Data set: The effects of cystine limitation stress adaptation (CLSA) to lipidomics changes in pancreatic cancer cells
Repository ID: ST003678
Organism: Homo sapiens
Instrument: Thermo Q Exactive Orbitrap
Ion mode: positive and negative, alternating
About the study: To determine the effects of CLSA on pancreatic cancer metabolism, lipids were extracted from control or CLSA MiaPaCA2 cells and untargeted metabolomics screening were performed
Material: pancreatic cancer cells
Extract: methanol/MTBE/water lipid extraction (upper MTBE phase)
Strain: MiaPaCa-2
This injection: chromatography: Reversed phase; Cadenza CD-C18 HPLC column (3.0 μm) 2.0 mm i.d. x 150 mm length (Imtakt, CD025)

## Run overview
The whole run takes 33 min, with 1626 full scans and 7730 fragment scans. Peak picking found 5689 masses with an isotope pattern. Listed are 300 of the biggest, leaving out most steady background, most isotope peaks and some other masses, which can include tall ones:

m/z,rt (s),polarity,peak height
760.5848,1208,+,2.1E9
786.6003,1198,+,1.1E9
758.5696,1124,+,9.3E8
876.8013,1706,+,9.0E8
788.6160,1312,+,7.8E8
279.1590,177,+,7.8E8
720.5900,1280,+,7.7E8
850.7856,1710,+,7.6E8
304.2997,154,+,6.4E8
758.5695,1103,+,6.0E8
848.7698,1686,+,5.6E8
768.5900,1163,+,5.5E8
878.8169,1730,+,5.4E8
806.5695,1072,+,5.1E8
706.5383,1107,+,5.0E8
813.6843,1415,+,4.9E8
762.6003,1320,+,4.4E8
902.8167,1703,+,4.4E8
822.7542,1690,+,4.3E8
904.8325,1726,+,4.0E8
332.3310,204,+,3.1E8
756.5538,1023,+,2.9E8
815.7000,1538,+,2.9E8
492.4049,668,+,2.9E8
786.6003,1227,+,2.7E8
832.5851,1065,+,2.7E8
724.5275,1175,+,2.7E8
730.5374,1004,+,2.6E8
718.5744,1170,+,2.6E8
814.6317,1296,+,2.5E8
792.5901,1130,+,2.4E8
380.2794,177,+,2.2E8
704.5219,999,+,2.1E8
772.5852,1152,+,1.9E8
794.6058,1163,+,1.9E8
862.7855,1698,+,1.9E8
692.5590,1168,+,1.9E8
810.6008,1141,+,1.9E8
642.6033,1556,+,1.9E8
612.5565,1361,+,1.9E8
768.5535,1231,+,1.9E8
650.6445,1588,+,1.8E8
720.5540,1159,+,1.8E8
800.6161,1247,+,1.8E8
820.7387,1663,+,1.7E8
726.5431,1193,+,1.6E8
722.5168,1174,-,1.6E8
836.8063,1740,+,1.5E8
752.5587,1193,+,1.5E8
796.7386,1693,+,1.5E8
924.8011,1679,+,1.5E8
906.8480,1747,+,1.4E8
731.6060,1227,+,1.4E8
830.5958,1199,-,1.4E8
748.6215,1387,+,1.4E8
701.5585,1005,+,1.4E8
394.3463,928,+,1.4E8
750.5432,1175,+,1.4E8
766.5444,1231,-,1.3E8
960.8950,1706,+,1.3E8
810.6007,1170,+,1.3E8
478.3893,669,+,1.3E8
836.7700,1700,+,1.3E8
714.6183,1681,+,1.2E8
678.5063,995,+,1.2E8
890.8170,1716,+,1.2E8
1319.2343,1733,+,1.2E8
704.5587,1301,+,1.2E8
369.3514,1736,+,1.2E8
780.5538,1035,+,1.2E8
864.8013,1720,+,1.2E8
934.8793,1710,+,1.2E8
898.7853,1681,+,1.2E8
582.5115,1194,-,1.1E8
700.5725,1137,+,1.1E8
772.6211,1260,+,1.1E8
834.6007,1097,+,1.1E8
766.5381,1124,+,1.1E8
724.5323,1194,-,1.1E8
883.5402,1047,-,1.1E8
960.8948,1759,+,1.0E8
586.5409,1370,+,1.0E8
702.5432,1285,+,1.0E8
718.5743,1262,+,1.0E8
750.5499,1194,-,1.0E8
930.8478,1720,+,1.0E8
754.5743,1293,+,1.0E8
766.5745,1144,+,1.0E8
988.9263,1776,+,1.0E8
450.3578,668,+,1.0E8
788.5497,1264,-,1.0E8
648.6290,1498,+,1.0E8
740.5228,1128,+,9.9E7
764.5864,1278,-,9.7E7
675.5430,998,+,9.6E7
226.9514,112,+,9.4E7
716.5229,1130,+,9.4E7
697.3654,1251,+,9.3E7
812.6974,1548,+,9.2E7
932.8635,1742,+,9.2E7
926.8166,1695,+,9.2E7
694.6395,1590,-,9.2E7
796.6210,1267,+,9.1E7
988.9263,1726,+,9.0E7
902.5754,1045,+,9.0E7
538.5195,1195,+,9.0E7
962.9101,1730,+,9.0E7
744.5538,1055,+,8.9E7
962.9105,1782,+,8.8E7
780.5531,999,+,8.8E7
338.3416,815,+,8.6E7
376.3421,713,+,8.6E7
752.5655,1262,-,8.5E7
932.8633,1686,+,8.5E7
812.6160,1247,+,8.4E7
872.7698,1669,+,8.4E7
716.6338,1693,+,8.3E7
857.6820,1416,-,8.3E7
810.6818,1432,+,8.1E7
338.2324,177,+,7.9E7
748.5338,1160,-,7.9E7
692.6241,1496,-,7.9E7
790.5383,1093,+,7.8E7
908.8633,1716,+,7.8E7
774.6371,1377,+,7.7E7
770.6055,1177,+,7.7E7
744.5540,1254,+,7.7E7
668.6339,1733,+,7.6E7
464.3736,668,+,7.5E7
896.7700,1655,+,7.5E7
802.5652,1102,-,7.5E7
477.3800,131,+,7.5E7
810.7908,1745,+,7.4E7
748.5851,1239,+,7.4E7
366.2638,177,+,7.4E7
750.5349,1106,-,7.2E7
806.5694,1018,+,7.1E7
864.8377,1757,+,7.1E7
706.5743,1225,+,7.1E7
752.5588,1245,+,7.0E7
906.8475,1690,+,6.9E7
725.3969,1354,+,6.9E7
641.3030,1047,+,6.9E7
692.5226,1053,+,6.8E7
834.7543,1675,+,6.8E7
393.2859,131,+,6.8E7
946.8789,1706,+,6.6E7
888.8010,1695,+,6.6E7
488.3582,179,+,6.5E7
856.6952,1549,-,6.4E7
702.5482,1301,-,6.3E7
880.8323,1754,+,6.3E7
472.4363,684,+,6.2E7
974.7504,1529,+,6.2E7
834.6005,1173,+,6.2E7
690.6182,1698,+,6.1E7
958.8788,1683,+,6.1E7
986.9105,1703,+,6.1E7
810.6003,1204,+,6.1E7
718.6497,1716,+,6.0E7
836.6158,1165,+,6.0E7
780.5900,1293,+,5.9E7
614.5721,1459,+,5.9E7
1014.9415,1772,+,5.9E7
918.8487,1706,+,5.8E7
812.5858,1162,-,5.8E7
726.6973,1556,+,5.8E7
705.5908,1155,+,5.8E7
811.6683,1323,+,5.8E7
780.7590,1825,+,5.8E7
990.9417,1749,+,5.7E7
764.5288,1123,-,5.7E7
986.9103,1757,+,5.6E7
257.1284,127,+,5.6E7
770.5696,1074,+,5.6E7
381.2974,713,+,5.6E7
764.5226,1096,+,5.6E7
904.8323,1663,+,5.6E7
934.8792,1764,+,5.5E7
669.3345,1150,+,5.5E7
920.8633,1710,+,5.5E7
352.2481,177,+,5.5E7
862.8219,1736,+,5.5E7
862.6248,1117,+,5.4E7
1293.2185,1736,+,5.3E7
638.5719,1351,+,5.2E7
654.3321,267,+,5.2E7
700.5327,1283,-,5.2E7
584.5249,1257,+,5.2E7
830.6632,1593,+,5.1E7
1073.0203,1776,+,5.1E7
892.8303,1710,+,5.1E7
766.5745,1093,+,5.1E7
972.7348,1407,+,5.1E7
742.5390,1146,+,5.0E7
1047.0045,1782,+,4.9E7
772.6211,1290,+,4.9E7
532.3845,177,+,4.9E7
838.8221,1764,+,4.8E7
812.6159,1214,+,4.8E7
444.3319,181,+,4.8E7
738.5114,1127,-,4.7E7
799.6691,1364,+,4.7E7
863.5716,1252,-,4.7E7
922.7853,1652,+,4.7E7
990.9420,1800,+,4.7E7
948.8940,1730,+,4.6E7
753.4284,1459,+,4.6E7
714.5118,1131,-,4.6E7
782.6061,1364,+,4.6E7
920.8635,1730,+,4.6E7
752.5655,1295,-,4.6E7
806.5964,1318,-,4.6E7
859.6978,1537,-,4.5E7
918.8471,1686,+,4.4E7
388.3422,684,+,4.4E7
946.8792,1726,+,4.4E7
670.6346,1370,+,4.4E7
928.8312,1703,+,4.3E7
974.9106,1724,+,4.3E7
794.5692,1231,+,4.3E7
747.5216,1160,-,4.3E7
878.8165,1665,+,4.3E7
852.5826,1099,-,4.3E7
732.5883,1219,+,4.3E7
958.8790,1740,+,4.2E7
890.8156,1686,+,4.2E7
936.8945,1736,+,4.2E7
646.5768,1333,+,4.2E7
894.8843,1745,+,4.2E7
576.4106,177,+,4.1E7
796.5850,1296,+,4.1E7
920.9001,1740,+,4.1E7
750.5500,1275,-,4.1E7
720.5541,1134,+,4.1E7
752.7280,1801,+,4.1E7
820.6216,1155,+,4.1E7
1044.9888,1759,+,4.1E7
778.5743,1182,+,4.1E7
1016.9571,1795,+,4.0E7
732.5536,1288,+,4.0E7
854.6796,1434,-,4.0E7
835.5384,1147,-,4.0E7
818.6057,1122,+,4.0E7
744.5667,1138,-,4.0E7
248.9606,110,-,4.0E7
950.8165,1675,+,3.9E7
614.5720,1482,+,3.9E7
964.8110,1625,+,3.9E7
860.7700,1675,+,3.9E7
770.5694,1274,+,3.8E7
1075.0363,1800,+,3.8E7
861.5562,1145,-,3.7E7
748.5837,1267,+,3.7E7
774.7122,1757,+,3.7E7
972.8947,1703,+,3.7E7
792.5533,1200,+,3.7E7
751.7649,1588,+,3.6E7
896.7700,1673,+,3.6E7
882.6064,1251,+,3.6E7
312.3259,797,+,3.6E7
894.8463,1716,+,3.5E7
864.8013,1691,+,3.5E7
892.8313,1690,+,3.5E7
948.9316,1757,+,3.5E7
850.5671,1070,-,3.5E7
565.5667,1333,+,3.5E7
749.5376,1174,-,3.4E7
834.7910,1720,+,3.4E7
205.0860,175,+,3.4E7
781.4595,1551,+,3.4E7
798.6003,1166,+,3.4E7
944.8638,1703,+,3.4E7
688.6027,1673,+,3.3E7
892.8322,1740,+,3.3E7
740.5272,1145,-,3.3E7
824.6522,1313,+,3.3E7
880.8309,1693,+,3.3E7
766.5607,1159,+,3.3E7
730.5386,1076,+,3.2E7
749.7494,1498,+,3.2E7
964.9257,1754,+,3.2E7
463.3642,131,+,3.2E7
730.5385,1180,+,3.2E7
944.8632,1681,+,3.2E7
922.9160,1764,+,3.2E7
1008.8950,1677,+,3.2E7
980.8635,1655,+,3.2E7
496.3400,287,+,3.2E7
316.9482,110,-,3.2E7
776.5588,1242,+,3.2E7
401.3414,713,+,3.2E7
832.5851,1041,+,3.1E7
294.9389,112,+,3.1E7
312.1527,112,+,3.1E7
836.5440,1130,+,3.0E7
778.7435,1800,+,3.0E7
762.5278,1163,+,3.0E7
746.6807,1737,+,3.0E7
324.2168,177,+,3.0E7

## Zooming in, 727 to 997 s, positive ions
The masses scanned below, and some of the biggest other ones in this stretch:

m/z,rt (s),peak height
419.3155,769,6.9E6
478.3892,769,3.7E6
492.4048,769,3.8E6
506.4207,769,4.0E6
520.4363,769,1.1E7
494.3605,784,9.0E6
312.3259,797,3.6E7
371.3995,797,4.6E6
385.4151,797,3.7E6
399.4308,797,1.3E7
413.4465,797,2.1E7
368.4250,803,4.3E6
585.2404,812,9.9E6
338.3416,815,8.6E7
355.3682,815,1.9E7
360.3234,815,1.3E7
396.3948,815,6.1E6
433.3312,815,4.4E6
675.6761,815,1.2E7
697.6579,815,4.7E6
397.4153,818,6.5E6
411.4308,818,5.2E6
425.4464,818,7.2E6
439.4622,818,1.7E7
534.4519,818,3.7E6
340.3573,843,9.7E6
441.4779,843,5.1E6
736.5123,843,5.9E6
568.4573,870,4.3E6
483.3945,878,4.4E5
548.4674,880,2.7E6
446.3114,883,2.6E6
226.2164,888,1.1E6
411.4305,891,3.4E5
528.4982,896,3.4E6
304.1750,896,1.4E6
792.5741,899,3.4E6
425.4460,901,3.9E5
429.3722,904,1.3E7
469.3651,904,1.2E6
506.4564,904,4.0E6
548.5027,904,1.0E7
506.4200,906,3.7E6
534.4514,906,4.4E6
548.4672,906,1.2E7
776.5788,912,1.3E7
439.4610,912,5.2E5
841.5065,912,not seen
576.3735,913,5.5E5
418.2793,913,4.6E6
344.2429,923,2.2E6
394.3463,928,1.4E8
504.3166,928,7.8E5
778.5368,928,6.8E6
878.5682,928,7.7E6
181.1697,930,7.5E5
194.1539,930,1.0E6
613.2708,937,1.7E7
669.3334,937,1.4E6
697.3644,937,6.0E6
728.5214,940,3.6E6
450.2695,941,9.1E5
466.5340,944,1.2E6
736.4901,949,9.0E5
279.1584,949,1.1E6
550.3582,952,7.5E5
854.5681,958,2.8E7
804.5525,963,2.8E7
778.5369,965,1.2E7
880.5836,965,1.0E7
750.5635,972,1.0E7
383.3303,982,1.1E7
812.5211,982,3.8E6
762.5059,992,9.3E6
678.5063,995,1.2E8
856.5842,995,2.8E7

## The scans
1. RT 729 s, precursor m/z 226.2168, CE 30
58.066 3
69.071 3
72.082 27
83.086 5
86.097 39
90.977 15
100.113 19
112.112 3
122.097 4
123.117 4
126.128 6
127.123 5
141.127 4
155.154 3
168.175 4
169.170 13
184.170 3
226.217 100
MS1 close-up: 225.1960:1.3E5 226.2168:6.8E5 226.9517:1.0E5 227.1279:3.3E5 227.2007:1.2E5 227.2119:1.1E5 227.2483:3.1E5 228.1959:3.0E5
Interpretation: C14H28NO+; most likely C14H27NO as [M+H]+. No structure assigned.
Fragment ions:
- 226.217 = C14H28NO+ precursor
- 184.170 = C11H22NO+ (loss of C3H6)
- 168.175 = C11H22N+ (loss of C3H6O)
- 141.127 = C9H17O+ (loss of C5H11N)
- 126.128 = C8H16N+ (loss of C6H12O)
- 123.117 = C9H15+ (loss of C5H13NO)
- 122.097 = C8H12N+
- 112.112 = C7H14N+ (loss of C7H14O)
- 100.113 = C6H14N+ (loss of C8H14O)
- 86.097 = C5H12N+ (loss of C9H16O)
- 83.086 = C6H11+ (loss of C8H17NO)
- 72.082 = C4H10N+ (loss of C10H18O)
- 69.071 = C5H9+ (loss of C9H19NO)
- 58.066 = C3H8N+ (loss of C11H20O)

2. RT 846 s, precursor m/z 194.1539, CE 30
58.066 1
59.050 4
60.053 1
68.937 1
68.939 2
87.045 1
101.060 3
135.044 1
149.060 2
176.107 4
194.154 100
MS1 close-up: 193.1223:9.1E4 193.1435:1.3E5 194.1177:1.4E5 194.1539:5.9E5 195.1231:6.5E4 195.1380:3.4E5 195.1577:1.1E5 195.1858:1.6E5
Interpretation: Ion formula probably C12H20NO+.

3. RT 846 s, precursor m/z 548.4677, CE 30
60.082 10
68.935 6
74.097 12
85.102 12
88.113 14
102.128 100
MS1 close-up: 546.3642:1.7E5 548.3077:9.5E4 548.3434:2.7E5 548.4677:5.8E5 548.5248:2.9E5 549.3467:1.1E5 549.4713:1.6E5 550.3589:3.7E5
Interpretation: By mass alone: 102.128 C6H16N+, 88.113 C5H14N+, 85.102 C6H13+, 74.097 C4H12N+, 60.082 C3H10N+. Ranked ion formulas (unconfirmed): C34H62NO4+, score 0.94. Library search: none. The spectrum may be mixed.

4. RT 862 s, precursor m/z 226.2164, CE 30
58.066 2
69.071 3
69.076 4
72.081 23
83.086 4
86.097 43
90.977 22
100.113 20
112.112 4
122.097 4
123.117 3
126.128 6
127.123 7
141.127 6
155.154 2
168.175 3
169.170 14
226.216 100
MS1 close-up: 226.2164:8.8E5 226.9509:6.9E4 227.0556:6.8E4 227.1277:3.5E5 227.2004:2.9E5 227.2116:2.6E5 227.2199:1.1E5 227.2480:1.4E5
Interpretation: C14H28NO+; most likely C14H27NO as [M+H]+. No structure assigned.
Fragment ions:
- 226.216 = C14H28NO+ precursor
- 168.175 = C11H22N+ (loss of C3H6O)
- 141.127 = C9H17O+ (loss of C5H11N)
- 126.128 = C8H16N+ (loss of C6H12O)
- 123.117 = C9H15+ (loss of C5H13NO)
- 122.097 = C8H12N+
- 112.112 = C7H14N+ (loss of C7H14O)
- 100.113 = C6H14N+ (loss of C8H14O)
- 86.097 = C5H12N+ (loss of C9H16O)
- 83.086 = C6H11+ (loss of C8H17NO)
- 72.081 = C4H10N+ (loss of C10H18O)
- 69.071 = C5H9+ (loss of C9H19NO)
- 58.066 = C3H8N+ (loss of C11H20O)

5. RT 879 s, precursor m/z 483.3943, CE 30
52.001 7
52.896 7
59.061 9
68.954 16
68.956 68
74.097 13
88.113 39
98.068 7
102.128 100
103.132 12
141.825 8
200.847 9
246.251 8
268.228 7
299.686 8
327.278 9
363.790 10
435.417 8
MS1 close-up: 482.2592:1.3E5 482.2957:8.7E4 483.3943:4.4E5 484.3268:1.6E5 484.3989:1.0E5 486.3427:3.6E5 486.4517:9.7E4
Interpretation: By mass alone: 102.128 C6H16N+, 88.113 C5H14N+, 74.097 C4H12N+. Formula: undetermined. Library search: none.

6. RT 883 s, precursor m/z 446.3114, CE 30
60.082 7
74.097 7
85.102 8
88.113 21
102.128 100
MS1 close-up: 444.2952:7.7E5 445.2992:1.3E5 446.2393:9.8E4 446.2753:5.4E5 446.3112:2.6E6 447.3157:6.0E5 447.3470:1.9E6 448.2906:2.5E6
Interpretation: Ranked ion formulas (unconfirmed): C23H44NO7+, score 0.86. Under C23H44NO7+: fragments: 102.128 C6H16N+, 88.113 C5H14N+, 85.102 C6H13+, 74.097 C4H12N+, 60.082 C3H10N+. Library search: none.

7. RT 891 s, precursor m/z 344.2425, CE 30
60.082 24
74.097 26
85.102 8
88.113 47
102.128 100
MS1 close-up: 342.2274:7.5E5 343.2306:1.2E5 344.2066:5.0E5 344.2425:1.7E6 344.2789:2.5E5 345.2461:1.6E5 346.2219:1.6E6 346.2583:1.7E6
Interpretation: Ion formula probably C18H34NO5+.
Fragment ions:
- 102.128 = C6H16N+
- 88.113 = C5H14N+
- 85.102 = C6H13+
- 74.097 = C4H12N+
- 60.082 = C3H10N+

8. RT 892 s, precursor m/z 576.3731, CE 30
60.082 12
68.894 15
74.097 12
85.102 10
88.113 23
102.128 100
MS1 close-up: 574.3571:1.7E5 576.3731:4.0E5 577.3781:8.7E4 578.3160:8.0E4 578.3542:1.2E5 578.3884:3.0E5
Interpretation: By mass alone: 102.128 C6H16N+, 88.113 C5H14N+, 85.102 C6H13+, 74.097 C4H12N+, 60.082 C3H10N+. Formula: undetermined. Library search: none.

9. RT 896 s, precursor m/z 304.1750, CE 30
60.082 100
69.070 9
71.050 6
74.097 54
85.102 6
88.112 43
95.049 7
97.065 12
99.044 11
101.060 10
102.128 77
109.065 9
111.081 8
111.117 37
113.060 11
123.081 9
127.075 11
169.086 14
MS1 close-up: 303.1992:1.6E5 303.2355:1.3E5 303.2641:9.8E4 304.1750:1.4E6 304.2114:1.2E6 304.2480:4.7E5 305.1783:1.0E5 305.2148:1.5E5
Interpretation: Ion formula probably C14H26NO6+. The spectrum may be mixed.
Fragment ions:
- 169.086 = C9H13O3+ (loss of C5H13NO3)
- 127.075 = C7H11O2+ (loss of C7H15NO4)
- 123.081 = C8H11O+ (loss of C6H15NO5)
- 113.060 = C6H9O2+ (loss of C8H17NO4)
- 111.117 = C8H15+ (loss of C6H11NO6)
- 111.081 = C7H11O+ (loss of C7H15NO5)
- 109.065 = C7H9O+ (loss of C7H17NO5)
- 101.060 = C5H9O2+
- 99.044 = C5H7O2+
- 97.065 = C6H9O+
- 95.049 = C6H7O+
- 85.102 = C6H13+
- 71.050 = C4H7O+
- 69.070 = C5H9+

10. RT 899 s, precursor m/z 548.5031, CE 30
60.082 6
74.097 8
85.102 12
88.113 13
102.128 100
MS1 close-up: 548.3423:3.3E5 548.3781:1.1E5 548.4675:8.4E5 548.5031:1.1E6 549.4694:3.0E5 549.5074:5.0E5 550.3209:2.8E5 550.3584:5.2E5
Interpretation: Ranked ion formulas (unconfirmed): C35H66NO3+, score 0.93. Under C35H66NO3+: fragments: 102.128 C6H16N+, 88.113 C5H14N+, 85.102 C6H13+, 74.097 C4H12N+, 60.082 C3H10N+. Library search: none. The spectrum may be mixed.

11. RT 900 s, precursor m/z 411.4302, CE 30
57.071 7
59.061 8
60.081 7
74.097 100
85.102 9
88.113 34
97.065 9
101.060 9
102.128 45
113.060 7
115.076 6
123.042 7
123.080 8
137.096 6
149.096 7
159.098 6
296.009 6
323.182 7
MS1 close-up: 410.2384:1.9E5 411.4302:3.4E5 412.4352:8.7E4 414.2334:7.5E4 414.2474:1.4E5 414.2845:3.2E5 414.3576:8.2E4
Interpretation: By mass alone: 123.080 C8H11O+, 115.076 C6H11O2+, 113.060 C6H9O2+, 102.128 C6H16N+, 101.060 C5H9O2+, 97.065 C6H9O+, 88.113 C5H14N+, 85.102 C6H13+, 74.097 C4H12N+, 60.081 C3H10N+, 59.061 C2H7N2+. Ranked ion formulas (unconfirmed): C26H55N2O+, score 0.48. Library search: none.

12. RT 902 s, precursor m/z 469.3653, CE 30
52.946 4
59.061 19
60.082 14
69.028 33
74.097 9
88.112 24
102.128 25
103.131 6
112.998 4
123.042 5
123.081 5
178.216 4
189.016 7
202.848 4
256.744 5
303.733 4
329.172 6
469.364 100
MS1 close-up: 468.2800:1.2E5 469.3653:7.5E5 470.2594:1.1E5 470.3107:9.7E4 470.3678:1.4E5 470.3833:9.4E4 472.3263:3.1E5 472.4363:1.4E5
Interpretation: By mass alone: 123.081 C8H11O+, 102.128 C6H16N+, 88.112 C5H14N+, 74.097 C4H12N+, 60.082 C3H10N+, 59.061 C2H7N2+. Formula: undetermined. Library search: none.

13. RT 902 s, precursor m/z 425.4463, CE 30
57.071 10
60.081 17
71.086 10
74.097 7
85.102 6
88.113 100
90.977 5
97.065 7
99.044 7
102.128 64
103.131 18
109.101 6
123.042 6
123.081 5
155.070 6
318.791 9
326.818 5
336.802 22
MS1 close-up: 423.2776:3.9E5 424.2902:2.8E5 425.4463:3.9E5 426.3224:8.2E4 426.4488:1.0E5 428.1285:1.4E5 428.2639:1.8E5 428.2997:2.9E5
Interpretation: [M+NH4]+ of C27H53NO; probably CCCCCCCCC=CCCCCCCCCCCCC(=O)NCCCCC or a near isomer.
Fragment ions:
- 123.081 = C8H11O+
- 109.101 = C8H13+
- 102.128 = C6H16N+
- 97.065 = C6H9O+
- 88.113 = C5H14N+
- 85.102 = C6H13+
- 74.097 = C4H12N+
- 71.086 = C5H11+
- 60.081 = C3H10N+
- 57.071 = C4H9+
Structure candidates for C27H53NO [M+NH4]+, most likely first:
- 30% CCCCCCCCC=CCCCCCCCCCCCC(=O)NCCCCC
- 70% none of these

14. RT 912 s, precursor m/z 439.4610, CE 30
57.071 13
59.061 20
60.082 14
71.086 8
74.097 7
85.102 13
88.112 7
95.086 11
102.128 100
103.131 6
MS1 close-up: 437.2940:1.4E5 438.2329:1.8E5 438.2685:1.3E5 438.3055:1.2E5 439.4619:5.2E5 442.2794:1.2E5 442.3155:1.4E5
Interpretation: By mass alone: 102.128 C6H16N+, 95.086 C7H11+, 88.112 C5H14N+, 85.102 C6H13+, 74.097 C4H12N+, 71.086 C5H11+, 60.082 C3H10N+, 59.061 C2H7N2+, 57.071 C4H9+. Ranked ion formulas (unconfirmed): C28H59N2O+, score 0.34. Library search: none. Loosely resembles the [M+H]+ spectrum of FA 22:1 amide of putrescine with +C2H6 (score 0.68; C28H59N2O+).

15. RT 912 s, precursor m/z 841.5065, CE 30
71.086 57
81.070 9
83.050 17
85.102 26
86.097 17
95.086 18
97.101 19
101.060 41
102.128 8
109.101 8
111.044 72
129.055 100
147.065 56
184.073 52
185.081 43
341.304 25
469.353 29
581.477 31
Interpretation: By mass alone: 129.055 C6H9O3+, 111.044 C6H7O2+, 109.101 C8H13+, 102.128 C6H16N+, 101.060 C5H9O2+, 97.101 C7H13+, 95.086 C7H11+, 86.097 C5H12N+, 85.102 C6H13+, 83.050 C5H7O+, 81.070 C6H9+, 71.086 C5H11+. Formula: undetermined. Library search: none.

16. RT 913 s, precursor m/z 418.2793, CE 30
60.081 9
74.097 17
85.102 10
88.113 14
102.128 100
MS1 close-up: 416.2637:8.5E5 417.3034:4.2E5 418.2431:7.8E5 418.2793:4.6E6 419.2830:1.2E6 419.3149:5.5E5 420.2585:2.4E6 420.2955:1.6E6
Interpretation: Ranked ion formulas (unconfirmed): C21H40NO7+, score 0.85. Under C21H40NO7+: assigned product ions: 102.128 C6H16N+, 88.113 C5H14N+, 85.102 C6H13+, 74.097 C4H12N+, 60.081 C3H10N+. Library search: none.

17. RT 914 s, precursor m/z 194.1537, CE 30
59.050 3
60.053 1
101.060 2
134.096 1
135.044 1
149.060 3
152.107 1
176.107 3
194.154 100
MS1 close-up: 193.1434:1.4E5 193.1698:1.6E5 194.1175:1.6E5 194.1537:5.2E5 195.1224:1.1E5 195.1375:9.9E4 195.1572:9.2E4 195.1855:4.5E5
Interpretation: Ion formula probably C12H20NO+.

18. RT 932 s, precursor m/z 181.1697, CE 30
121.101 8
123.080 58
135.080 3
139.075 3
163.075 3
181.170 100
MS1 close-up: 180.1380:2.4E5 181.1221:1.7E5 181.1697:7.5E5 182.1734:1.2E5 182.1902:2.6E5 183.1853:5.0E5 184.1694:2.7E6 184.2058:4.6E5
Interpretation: By mass alone: 121.101 C9H13+. Formula: undetermined. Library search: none.

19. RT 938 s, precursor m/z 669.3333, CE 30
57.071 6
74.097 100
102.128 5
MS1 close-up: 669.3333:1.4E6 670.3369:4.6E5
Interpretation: By mass alone: 74.097 C4H12N+, 57.071 C4H9+. Formula: undetermined. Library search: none.

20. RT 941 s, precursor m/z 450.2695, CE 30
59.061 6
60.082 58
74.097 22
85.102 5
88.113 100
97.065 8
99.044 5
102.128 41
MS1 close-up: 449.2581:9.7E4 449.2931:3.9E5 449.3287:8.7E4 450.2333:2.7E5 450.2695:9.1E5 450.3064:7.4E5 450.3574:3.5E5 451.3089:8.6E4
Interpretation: Ranked ion formulas (unconfirmed): C21H40NO9+, score 0.88. Under C21H40NO9+: assigned ions: 99.044 C5H7O2+, 97.065 C6H9O+, 85.102 C6H13+. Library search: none. The spectrum may be mixed.

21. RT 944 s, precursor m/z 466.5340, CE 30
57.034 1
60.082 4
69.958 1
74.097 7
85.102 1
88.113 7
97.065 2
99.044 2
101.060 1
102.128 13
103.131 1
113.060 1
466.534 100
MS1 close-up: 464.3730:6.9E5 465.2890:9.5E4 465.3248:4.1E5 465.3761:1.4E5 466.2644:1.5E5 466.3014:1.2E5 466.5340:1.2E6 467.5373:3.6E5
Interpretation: Ion formula probably C32H68N+.
Fragment ions:
- 466.534 = C32H68N+ precursor
- 102.128 = C6H16N+
- 88.113 = C5H14N+
- 85.102 = C6H13+
- 74.097 = C4H12N+
- 60.082 = C3H10N+

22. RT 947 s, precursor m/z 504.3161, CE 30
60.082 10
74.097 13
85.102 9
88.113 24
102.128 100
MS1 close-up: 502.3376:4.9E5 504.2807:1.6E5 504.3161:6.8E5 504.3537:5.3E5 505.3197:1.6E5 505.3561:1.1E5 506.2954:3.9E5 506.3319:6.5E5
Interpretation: By mass alone: 102.128 C6H16N+, 88.113 C5H14N+, 85.102 C6H13+, 74.097 C4H12N+, 60.082 C3H10N+. Ranked ion formulas (unconfirmed): C25H46NO9+, score 0.83. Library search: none. The spectrum may be mixed.

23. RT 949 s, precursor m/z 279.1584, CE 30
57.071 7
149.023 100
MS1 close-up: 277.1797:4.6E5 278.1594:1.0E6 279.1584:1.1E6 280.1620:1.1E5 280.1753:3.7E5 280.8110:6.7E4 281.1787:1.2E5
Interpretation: C16H23O4+; most likely C16H22O4 as [M+H]+. No structure assigned. Likely class: Benzene and substituted derivatives.
Fragment ions:
- 149.023 = C8H5O3+ (loss of C8H18O)
- 57.071 = C4H9+

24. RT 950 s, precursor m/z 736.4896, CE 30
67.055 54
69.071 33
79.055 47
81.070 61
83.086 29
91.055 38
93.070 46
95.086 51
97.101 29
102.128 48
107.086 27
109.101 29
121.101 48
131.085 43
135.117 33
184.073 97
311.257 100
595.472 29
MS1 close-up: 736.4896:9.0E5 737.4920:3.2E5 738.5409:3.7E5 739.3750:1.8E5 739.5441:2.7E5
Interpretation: Ion formula C41H71NO8P+; adduct and structure open. Likely class: Glycerophospholipids.
Fragment ions:
- 595.472 = C39H63O4+ (loss of C2H8NO4P)
- 311.257 = C19H35O3+
- 184.073 = C5H15NO4P+
- 135.117 = C10H15+
- 131.085 = C10H11+
- 121.101 = C9H13+
- 109.101 = C8H13+
- 107.086 = C8H11+
- 102.128 = C6H16N+
- 97.101 = C7H13+
- 95.086 = C7H11+
- 93.070 = C7H9+
- 91.055 = C7H7+
- 83.086 = C6H11+
- 81.070 = C6H9+
- 79.055 = C6H7+
- 69.071 = C5H9+
- 67.055 = C5H7+

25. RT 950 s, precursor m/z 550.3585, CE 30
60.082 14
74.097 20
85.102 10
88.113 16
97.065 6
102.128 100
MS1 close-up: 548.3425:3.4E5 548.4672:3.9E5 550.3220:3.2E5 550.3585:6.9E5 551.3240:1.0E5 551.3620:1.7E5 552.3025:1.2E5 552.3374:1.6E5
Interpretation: Ranked ion formulas (unconfirmed): C27H52NO10+, score 0.87. Under C27H52NO10+: fragment formulas: 97.065 C6H9O+, 85.102 C6H13+. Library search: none.

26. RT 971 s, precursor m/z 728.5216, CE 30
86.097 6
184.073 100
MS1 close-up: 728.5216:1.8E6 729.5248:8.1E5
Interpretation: Fragments are those of a phosphatidylcholine. Mass fits PC 32:3, C40H74NO8P, as [M+H]+.
Fragment ions:
- 184.073 = C5H15NO4P+
- 86.097 = C5H12N+

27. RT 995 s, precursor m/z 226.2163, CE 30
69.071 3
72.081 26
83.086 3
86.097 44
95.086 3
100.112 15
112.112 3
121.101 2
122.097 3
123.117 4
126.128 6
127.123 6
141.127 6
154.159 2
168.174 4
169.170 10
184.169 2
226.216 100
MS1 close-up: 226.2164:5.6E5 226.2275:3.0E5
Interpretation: C14H28NO+; most likely C14H27NO as [M+H]+. No structure assigned.
Fragment ions:
- 226.216 = C14H28NO+ precursor
- 184.169 = C11H22NO+ (loss of C3H6)
- 168.174 = C11H22N+ (loss of C3H6O)
- 154.159 = C10H20N+ (loss of C4H8O)
- 141.127 = C9H17O+ (loss of C5H11N)
- 126.128 = C8H16N+ (loss of C6H12O)
- 123.117 = C9H15+ (loss of C5H13NO)
- 122.097 = C8H12N+
- 121.101 = C9H13+
- 112.112 = C7H14N+ (loss of C7H14O)
- 100.112 = C6H14N+ (loss of C8H14O)
- 95.086 = C7H11+ (loss of C7H17NO)
- 86.097 = C5H12N+ (loss of C9H16O)
- 83.086 = C6H11+ (loss of C8H17NO)
- 72.081 = C4H10N+ (loss of C10H18O)
- 69.071 = C5H9+ (loss of C9H19NO)

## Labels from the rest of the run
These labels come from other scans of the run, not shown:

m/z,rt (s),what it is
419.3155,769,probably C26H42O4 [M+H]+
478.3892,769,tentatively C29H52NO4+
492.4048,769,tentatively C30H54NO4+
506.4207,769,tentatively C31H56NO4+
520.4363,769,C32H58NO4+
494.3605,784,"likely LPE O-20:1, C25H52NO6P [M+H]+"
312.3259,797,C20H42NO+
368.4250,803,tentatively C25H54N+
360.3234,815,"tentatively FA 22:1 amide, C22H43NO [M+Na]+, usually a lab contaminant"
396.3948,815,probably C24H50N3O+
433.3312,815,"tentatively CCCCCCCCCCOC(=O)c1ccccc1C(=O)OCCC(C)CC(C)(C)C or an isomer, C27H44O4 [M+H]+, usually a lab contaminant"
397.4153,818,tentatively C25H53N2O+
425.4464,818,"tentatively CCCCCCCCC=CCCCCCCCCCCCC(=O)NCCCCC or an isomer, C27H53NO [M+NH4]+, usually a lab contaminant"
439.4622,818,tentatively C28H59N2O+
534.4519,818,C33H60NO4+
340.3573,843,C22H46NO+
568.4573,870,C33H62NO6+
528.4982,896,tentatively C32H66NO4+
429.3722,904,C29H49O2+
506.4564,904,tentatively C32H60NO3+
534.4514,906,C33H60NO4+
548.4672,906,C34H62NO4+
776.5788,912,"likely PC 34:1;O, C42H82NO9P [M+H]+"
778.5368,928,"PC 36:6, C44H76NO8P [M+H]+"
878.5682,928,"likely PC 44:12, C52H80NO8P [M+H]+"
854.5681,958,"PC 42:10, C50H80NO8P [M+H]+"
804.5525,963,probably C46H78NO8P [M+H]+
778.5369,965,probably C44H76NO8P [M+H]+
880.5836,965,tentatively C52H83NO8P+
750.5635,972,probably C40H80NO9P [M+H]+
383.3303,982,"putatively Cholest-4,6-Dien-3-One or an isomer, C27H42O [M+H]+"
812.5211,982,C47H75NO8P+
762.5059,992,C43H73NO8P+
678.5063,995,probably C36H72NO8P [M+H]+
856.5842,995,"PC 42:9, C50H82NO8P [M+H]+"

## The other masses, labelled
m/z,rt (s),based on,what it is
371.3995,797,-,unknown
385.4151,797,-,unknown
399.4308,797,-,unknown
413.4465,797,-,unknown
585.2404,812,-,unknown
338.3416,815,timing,"probably [M+H]+ of the molecule that gives 360.3234 (tentatively FA 22:1 amide), usually a lab contaminant"
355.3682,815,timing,"probably [M+NH4]+ of the molecule that gives 360.3234 (tentatively FA 22:1 amide), usually a lab contaminant"
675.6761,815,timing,"probably [2M+H]+ of the molecule that gives 360.3234 (tentatively FA 22:1 amide), usually a lab contaminant"
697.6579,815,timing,"probably [2M+Na]+ of the molecule that gives 360.3234 (tentatively FA 22:1 amide), usually a lab contaminant"
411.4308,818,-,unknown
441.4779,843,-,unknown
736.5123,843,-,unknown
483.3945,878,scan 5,unknown
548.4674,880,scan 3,unknown
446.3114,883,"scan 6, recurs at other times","unknown (perhaps background, or a peak's tail)"
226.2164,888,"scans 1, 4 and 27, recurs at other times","probably C14H27NO [M+H]+ (perhaps background, or a peak's tail)"
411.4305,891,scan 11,unknown
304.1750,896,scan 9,tentatively C14H26NO6+ (the spectrum may be mixed)
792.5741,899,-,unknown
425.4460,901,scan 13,"likely CCCCCCCCC=CCCCCCCCCCCCC(=O)NCCCCC or an isomer, C27H53NO [M+NH4]+, usually a lab contaminant"
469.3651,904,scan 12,unknown
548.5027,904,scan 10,unknown
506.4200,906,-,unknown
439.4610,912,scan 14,unknown
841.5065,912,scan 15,unknown
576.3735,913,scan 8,unknown
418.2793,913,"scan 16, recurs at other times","unknown (perhaps background, or a peak's tail)"
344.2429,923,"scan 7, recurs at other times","tentatively C18H34NO5+ (perhaps background, or a peak's tail)"
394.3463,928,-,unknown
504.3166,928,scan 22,unknown
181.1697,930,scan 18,unknown
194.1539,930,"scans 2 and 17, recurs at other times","tentatively C12H20NO+ (perhaps background, or a peak's tail)"
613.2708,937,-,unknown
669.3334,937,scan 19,unknown
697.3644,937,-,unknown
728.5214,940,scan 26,"PC 32:3, C40H74NO8P [M+H]+"
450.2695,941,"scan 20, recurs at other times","unknown (perhaps background, or a peak's tail)"
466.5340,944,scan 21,tentatively C32H68N+
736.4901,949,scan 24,C41H71NO8P+
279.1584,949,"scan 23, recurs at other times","probably C16H22O4 [M+H]+ (perhaps background, or a peak's tail)"
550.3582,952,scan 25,unknown

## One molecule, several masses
- At 815 s, 5 masses probably come from one molecule, tentatively FA 22:1 amide (C22H43NO), usually a lab contaminant: 360.3234 [M+Na]+, 338.3416 [M+H]+, 355.3682 [M+NH4]+, 675.6761 [2M+H]+ and 697.6579 [2M+Na]+.